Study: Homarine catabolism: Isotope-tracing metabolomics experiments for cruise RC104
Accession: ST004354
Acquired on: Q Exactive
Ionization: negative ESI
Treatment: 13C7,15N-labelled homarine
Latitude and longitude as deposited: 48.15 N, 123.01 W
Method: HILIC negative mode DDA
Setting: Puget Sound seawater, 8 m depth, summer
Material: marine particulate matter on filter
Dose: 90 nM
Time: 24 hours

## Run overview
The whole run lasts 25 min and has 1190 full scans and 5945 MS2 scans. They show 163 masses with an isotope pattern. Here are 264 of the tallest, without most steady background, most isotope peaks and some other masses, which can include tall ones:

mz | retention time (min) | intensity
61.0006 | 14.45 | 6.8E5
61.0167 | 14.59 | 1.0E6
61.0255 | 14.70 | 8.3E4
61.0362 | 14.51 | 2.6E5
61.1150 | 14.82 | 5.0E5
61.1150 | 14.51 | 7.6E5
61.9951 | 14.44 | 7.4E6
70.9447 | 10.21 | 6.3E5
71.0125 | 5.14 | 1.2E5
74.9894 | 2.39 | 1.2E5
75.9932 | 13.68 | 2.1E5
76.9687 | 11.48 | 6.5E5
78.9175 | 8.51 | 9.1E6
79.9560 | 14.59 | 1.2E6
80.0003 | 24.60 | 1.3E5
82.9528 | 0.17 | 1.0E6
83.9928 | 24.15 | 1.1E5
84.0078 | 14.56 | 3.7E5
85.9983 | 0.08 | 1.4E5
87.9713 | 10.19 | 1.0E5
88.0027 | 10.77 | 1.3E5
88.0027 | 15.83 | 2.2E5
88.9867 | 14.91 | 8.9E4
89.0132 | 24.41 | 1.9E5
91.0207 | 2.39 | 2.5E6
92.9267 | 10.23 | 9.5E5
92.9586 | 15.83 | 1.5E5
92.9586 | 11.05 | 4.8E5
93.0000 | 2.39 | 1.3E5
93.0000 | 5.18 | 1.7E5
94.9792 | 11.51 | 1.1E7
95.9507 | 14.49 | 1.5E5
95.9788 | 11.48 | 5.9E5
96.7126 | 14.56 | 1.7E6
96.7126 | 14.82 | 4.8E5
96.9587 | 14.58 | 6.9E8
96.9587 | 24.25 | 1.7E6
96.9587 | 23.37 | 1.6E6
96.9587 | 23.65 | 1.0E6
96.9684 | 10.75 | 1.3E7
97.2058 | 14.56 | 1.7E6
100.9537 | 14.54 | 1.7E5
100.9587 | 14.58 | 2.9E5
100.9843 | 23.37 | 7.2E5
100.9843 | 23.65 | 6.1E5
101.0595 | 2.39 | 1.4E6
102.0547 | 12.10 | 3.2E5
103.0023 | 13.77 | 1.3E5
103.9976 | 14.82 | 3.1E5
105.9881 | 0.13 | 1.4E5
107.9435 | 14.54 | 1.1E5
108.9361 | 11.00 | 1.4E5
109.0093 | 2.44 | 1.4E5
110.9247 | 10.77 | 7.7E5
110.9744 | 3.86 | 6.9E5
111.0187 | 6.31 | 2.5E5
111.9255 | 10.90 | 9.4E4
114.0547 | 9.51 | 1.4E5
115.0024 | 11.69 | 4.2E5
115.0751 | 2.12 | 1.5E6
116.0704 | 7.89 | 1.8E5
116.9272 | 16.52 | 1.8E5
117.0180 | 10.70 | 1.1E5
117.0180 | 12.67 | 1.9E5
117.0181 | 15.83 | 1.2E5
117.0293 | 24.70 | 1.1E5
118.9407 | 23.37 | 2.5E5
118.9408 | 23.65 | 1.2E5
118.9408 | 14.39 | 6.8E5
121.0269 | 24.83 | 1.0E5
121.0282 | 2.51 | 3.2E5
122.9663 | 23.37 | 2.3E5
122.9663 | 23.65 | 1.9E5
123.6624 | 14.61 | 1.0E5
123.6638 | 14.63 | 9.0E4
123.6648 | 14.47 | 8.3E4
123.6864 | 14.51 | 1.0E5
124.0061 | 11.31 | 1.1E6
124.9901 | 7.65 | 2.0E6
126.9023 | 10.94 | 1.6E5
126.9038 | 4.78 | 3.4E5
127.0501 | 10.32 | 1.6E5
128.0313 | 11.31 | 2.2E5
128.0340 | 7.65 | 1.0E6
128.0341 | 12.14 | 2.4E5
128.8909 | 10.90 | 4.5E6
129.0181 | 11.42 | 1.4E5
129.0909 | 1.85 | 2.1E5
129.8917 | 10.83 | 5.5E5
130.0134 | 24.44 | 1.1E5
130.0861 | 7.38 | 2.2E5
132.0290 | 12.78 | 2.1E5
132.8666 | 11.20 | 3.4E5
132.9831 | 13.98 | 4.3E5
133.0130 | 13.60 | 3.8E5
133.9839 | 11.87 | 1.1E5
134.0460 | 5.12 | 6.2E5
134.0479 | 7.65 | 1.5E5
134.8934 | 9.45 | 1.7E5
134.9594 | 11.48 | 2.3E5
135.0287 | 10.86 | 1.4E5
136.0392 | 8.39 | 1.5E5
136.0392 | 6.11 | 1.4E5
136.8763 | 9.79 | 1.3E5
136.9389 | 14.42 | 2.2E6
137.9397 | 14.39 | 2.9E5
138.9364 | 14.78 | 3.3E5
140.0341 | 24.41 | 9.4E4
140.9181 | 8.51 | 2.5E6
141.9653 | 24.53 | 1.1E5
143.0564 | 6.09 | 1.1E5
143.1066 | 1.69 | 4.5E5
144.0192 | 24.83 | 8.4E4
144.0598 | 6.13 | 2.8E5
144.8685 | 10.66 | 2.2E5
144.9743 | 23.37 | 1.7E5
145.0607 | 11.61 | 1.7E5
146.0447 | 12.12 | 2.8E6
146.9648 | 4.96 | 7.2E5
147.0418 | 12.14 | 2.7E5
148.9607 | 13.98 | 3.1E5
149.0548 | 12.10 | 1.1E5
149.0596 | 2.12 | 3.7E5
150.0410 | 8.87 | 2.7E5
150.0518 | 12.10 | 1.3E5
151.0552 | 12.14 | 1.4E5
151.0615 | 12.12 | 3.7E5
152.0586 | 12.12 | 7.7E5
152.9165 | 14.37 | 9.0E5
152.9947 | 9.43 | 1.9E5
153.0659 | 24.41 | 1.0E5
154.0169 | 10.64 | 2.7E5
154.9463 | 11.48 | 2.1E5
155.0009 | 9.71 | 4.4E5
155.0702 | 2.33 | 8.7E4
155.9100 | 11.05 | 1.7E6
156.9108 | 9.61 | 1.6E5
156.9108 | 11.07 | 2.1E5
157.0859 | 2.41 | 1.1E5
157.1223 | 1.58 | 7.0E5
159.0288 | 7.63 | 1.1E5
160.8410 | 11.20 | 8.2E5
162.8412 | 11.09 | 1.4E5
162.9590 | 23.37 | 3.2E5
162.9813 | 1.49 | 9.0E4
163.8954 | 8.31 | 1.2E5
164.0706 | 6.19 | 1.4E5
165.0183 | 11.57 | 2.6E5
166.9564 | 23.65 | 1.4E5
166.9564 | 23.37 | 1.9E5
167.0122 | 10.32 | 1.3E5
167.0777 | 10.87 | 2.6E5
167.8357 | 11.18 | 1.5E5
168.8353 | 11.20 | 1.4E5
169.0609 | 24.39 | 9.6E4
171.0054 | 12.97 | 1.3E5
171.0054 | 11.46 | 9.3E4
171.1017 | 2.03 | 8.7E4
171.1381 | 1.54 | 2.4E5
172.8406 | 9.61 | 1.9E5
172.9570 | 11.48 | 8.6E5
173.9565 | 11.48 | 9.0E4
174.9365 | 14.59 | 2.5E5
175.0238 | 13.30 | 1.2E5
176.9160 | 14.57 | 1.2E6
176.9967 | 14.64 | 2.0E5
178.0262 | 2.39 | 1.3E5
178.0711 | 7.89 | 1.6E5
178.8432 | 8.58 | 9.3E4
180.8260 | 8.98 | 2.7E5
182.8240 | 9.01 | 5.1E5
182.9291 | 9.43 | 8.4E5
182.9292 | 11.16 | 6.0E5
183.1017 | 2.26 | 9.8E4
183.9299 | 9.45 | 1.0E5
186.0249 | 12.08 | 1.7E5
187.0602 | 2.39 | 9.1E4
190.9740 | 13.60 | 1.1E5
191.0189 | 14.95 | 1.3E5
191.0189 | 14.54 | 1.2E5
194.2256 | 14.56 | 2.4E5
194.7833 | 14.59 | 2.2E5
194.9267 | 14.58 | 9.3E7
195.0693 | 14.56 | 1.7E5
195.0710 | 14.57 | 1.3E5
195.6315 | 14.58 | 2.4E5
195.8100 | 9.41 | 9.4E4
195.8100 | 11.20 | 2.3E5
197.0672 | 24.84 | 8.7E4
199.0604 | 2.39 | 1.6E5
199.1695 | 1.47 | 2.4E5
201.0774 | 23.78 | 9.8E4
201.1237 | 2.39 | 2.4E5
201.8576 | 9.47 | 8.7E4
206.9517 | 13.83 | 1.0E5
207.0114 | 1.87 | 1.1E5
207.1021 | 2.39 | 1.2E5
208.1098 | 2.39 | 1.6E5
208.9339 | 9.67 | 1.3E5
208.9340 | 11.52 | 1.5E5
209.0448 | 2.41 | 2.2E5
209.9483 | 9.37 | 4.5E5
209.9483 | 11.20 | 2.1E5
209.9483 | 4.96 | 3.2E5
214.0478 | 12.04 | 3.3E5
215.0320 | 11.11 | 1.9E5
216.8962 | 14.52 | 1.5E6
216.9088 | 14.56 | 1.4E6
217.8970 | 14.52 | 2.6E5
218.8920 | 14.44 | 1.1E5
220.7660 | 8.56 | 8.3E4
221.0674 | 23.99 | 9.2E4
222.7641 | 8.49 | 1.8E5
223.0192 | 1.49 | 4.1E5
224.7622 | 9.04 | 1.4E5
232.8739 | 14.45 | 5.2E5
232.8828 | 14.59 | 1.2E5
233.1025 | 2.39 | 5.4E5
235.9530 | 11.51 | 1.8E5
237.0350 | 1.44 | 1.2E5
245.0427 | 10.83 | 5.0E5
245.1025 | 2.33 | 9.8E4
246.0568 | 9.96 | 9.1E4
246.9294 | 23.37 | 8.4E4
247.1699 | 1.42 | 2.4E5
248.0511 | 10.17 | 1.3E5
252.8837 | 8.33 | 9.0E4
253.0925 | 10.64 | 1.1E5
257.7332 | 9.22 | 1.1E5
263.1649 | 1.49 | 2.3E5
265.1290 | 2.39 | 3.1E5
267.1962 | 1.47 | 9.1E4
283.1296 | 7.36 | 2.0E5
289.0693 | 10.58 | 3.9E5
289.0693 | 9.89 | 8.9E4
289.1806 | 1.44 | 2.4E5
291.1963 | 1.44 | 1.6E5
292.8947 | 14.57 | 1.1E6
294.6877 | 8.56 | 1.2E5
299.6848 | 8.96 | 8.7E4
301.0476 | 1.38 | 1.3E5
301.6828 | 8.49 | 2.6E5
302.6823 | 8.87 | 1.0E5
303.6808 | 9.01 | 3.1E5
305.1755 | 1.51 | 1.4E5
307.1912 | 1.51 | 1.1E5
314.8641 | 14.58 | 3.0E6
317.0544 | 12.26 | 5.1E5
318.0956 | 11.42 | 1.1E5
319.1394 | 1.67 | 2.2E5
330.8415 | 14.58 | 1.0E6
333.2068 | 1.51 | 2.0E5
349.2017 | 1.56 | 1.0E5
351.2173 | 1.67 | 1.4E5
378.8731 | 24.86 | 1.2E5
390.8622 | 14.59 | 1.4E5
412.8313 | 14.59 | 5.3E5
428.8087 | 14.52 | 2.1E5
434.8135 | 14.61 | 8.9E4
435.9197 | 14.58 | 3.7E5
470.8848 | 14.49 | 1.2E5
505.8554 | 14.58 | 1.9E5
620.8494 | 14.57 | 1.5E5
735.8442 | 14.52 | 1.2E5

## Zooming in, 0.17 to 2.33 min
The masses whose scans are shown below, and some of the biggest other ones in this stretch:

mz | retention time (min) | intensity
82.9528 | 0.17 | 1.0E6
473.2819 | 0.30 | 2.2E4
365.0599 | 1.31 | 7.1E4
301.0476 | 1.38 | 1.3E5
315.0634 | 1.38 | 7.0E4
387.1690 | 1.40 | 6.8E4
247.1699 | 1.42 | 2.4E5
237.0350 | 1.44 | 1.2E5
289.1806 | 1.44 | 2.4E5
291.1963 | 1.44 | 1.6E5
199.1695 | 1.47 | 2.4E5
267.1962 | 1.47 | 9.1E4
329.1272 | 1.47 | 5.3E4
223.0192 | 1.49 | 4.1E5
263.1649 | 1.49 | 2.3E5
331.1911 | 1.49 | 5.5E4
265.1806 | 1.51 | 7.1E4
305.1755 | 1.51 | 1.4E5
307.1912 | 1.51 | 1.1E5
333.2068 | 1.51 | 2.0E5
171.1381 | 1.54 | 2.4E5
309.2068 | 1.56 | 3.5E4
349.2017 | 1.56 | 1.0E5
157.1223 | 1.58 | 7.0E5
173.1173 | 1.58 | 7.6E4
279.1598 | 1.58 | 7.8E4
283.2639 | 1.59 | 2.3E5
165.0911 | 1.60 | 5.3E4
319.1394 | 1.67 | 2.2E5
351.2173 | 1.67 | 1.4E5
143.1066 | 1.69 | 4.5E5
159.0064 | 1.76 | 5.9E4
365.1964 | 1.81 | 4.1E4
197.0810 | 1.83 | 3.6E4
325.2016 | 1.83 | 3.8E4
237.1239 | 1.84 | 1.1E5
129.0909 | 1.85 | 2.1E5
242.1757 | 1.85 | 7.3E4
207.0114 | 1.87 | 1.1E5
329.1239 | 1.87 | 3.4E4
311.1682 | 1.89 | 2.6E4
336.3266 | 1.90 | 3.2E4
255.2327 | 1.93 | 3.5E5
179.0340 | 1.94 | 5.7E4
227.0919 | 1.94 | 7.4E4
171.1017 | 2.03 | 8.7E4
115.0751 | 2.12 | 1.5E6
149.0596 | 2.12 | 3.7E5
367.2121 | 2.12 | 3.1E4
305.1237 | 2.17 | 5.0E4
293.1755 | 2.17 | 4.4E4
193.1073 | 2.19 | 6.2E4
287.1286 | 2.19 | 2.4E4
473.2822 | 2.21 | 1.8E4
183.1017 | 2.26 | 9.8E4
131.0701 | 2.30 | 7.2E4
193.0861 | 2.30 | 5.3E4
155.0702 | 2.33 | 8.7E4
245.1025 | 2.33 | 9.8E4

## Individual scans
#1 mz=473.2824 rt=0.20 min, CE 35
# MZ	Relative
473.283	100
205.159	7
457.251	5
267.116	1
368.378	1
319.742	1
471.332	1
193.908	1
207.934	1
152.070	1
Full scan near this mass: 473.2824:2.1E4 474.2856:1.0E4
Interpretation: Likely formula C28H43O4P ([M-H]-, ion C28H42O4P-).
Ranked candidates for C28H43O4P [M-H]-:
- bis(2,4-ditert-butylphenyl) hydrogen phosphate, CC(C)(C)c1ccc(OP(=O)(O)Oc2ccc(C(C)(C)C)cc2C(C)(C)C)c(C(C)(C)C)c1, p=44%
- bis(3,5-ditert-butyl-4-hydroxyphenyl)phosphinic acid, CC(C)(C)c1cc(P(=O)(O)c2cc(C(C)(C)C)c(O)c(C(C)(C)C)c2)cc(C(C)(C)C)c1O, p=11%
- bis(3,5-ditert-butylphenyl) hydrogen phosphate, CC(C)(C)c1cc(OP(=O)(O)Oc2cc(C(C)(C)C)cc(C(C)(C)C)c2)cc(C(C)(C)C)c1, p=4%
- other, p=41%

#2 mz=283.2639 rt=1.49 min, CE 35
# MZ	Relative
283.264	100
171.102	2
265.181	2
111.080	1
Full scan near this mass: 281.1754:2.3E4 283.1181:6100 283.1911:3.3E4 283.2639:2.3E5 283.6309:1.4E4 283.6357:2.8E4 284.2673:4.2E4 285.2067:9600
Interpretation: Ion formula C18H35O2-; adduct and structure open.

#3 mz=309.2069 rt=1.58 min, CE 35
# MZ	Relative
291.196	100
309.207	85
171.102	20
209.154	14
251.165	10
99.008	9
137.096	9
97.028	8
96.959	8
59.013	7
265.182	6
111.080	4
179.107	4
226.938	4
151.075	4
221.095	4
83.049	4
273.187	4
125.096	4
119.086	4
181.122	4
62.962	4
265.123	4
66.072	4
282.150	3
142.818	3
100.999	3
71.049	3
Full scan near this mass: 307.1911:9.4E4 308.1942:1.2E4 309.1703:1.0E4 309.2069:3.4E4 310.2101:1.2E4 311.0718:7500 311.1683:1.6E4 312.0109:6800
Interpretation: Likely formula C18H30O4 ([M-H]-, ion C18H29O4-). Class: Fatty Acyls.

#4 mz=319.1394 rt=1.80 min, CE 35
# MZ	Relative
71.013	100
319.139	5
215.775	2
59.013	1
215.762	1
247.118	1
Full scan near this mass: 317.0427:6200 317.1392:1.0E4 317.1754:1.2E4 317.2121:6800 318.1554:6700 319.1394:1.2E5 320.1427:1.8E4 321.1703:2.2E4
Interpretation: Tentative composition C14H23O8-.

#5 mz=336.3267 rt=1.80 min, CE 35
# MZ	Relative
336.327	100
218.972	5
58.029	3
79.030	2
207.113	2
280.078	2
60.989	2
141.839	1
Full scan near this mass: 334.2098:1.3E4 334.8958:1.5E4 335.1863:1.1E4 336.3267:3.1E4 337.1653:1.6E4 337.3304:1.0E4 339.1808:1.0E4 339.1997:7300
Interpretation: Tentative composition C22H42NO-. This scan alone may not settle the call.

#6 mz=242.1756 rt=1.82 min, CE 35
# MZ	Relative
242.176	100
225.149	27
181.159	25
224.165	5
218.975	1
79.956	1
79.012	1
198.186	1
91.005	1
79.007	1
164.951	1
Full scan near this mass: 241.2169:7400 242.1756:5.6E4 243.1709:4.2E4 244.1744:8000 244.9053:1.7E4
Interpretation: Likely formula C13H25NO3 ([M-H]-, ion C13H24NO3-). Class: Fatty Acyls.
Ranked candidates for C13H25NO3 [M-H]-:
- 13-amino-13-oxotridecanoic acid, NC(=O)CCCCCCCCCCCC(=O)O (in silico), p=20%
- other, p=80%

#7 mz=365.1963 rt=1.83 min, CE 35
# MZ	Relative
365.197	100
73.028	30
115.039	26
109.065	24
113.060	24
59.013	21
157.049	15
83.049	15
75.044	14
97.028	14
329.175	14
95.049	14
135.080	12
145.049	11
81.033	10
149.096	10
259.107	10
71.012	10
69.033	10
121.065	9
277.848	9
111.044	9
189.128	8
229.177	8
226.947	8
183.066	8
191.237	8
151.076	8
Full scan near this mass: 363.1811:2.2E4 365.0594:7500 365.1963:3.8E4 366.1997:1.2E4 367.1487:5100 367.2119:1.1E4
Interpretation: Tentative composition C20H29O6-.

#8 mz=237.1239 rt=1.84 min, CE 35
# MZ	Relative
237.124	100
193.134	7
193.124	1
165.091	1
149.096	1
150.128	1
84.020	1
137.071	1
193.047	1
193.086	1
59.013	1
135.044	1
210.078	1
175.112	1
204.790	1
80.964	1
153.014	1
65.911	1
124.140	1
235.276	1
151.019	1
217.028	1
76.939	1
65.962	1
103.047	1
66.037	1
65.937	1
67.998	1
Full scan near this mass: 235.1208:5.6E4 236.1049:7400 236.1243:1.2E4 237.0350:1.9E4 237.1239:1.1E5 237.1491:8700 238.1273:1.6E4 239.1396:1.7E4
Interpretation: Ion formula C12H17N2O3-; adduct and structure open. This scan alone may not settle the call.

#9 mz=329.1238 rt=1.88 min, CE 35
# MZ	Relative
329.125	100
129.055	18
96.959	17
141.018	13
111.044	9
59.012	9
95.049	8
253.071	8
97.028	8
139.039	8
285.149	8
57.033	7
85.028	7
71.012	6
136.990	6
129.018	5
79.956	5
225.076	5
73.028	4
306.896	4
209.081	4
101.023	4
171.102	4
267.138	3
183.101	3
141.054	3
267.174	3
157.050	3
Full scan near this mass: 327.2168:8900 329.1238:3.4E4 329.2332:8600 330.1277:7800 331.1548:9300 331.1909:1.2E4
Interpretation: Tentative composition C15H21O8-.

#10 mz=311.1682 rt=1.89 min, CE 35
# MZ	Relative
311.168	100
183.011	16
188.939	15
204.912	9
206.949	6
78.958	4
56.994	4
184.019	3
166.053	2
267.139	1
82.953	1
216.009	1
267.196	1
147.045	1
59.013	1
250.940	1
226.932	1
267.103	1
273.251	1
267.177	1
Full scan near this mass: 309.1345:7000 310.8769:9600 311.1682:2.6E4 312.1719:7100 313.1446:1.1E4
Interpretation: Likely formula C17H28O3S ([M-H]-, ion C17H27O3S-).

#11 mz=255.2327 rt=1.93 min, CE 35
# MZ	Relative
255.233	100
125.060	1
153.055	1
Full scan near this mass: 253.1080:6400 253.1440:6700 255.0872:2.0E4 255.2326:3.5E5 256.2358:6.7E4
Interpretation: Tentative composition C16H31O2-. This scan alone may not settle the call.

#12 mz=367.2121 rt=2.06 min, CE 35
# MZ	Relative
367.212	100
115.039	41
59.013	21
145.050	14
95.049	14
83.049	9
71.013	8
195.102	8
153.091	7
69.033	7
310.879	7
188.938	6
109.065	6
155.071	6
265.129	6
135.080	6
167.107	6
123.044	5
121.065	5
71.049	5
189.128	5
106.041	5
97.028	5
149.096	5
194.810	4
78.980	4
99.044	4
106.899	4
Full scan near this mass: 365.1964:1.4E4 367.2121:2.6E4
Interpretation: Tentative composition C20H31O6-. This scan alone may not settle the call.

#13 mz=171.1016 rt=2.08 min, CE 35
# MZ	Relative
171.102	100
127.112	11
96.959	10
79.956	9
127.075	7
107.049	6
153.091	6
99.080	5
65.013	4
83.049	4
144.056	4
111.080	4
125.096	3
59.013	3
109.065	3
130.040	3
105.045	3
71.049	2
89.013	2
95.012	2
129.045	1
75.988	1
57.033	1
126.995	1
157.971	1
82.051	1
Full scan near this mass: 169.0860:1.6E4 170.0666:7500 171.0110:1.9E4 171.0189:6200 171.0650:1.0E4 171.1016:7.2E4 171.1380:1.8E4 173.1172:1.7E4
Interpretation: Ion formula C9H15O3-; adduct and structure open. This scan alone may not settle the call.

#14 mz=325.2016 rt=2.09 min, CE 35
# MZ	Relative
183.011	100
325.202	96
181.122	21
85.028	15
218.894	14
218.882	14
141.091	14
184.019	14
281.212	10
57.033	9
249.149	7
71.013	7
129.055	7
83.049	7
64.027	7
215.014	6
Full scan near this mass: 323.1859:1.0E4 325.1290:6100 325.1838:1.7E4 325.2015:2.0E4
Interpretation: Tentative composition C18H29O5-. The spectrum may be mixed.

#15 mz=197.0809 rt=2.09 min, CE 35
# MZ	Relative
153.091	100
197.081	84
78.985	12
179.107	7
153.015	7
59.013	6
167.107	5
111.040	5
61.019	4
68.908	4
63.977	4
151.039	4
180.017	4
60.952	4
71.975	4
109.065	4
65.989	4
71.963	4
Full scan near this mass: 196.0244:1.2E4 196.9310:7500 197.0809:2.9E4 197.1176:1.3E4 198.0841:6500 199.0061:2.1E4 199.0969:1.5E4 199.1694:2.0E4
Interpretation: Tentative composition C10H13O4-. This scan alone may not settle the call.

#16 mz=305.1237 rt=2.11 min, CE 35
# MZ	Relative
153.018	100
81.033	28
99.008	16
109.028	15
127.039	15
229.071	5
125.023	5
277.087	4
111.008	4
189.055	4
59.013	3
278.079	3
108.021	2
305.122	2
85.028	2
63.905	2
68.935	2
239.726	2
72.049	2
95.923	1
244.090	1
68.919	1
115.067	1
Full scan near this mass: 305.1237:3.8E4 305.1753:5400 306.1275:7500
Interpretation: Likely formula C13H22O8 ([M-H]-, ion C13H21O8-).

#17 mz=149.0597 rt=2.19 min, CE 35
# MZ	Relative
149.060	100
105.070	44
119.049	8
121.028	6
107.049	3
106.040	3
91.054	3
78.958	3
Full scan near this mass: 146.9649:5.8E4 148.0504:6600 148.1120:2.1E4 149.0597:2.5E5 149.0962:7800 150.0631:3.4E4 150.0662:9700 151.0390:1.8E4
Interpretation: Mass differences fit C2H4 to 121.028, CH2O to 119.049, CO2 to 105.070.

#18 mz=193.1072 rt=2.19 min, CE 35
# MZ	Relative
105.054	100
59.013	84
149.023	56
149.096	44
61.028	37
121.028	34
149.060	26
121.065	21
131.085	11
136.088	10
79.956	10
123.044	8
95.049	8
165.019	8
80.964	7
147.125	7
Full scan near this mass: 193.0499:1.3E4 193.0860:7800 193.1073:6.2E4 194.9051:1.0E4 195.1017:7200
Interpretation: Unknown.

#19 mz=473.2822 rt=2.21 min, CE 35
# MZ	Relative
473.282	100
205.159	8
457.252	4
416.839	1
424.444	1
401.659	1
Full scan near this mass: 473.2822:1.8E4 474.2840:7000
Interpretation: Tentative composition C28H42O4P-.

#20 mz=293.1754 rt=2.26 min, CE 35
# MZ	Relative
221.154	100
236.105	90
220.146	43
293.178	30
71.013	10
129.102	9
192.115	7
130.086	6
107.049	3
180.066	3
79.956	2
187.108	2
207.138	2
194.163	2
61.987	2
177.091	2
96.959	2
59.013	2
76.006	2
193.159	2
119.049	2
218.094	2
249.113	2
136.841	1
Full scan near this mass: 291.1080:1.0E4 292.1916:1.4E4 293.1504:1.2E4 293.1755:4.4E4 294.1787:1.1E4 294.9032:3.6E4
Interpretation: Likely formula C17H26O4 ([M-H]-, ion C17H25O4-). This scan alone may not settle the call.

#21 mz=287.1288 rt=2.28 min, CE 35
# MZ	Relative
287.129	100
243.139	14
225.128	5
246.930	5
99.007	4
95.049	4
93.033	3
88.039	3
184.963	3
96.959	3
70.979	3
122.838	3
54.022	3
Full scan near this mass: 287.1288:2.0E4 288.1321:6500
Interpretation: Tentative composition C17H19O4-.

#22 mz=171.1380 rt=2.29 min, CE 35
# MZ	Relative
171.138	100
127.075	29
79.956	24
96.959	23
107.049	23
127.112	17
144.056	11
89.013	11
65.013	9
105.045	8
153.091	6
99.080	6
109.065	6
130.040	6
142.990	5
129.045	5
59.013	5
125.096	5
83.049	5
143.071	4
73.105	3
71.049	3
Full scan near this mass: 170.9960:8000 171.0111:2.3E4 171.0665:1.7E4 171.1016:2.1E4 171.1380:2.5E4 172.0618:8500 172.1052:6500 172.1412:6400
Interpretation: Tentative composition C10H19O2-. This spectrum alone may not be enough to confirm it. The spectrum may be mixed.

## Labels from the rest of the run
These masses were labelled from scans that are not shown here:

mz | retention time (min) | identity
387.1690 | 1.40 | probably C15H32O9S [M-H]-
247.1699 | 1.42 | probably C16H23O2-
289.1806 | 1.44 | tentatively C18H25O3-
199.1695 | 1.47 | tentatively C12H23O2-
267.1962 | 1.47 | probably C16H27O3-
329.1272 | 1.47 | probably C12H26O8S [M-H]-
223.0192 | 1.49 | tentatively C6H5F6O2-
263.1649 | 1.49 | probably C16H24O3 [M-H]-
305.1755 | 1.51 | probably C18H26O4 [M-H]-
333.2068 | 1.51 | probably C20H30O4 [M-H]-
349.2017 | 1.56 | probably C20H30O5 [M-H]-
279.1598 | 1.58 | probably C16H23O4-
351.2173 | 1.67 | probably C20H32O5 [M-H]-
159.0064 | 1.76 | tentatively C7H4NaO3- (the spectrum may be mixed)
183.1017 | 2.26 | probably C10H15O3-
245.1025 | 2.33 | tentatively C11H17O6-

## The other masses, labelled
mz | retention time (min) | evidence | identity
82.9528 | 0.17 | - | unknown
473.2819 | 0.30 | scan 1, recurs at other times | probably C28H43O4P [M-H]- (perhaps background, or a peak's tail)
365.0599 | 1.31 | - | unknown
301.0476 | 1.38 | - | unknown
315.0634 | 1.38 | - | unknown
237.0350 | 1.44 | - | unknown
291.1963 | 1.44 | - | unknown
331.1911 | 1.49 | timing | probably [M-H-H2O]- of the molecule that gives 349.2017 (C20H30O5)
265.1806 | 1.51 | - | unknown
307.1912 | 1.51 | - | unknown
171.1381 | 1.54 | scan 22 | tentatively C10H19O2- (the spectrum may be mixed)
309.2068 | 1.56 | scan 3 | probably C18H30O4 [M-H]-
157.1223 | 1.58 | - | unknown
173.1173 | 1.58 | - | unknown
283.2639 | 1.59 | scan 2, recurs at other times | probably C18H35O2- (perhaps background, or a peak's tail)
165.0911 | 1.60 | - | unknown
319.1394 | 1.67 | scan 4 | tentatively C14H23O8-
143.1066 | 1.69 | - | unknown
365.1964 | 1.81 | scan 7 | tentatively C20H29O6-
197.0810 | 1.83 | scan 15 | tentatively C10H13O4-
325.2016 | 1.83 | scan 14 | tentatively C18H29O5- (the spectrum may be mixed)
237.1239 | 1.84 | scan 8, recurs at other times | probably C12H17N2O3- (perhaps background, or a peak's tail)
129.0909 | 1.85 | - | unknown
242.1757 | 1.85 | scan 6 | probably C13H25NO3 [M-H]-
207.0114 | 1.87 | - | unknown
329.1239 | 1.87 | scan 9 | tentatively C15H21O8-
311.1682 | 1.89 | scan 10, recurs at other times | probably C17H28O3S [M-H]- (perhaps background, or a peak's tail)
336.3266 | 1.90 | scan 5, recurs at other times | tentatively C22H42NO- (perhaps background, or a peak's tail)
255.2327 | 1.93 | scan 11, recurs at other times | tentatively C16H31O2- (perhaps background, or a peak's tail)
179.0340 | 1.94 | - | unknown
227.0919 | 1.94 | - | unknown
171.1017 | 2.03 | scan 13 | probably C9H15O3-
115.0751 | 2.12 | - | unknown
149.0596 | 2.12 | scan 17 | unknown
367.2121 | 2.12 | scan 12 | tentatively C20H31O6-
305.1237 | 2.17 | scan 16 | probably C13H22O8 [M-H]-
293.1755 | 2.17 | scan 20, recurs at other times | probably C17H26O4 [M-H]- (perhaps background, or a peak's tail)
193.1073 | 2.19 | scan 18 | unknown
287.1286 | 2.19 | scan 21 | tentatively C17H19O4-
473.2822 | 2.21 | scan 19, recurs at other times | tentatively C28H42O4P- (perhaps background, or a peak's tail)
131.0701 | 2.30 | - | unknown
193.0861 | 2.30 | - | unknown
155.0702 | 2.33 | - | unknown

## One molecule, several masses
- At 1.56 min, 2 masses probably come from one molecule, C20H30O5: 349.2017 [M-H]- and 331.1911 [M-H-H2O]-.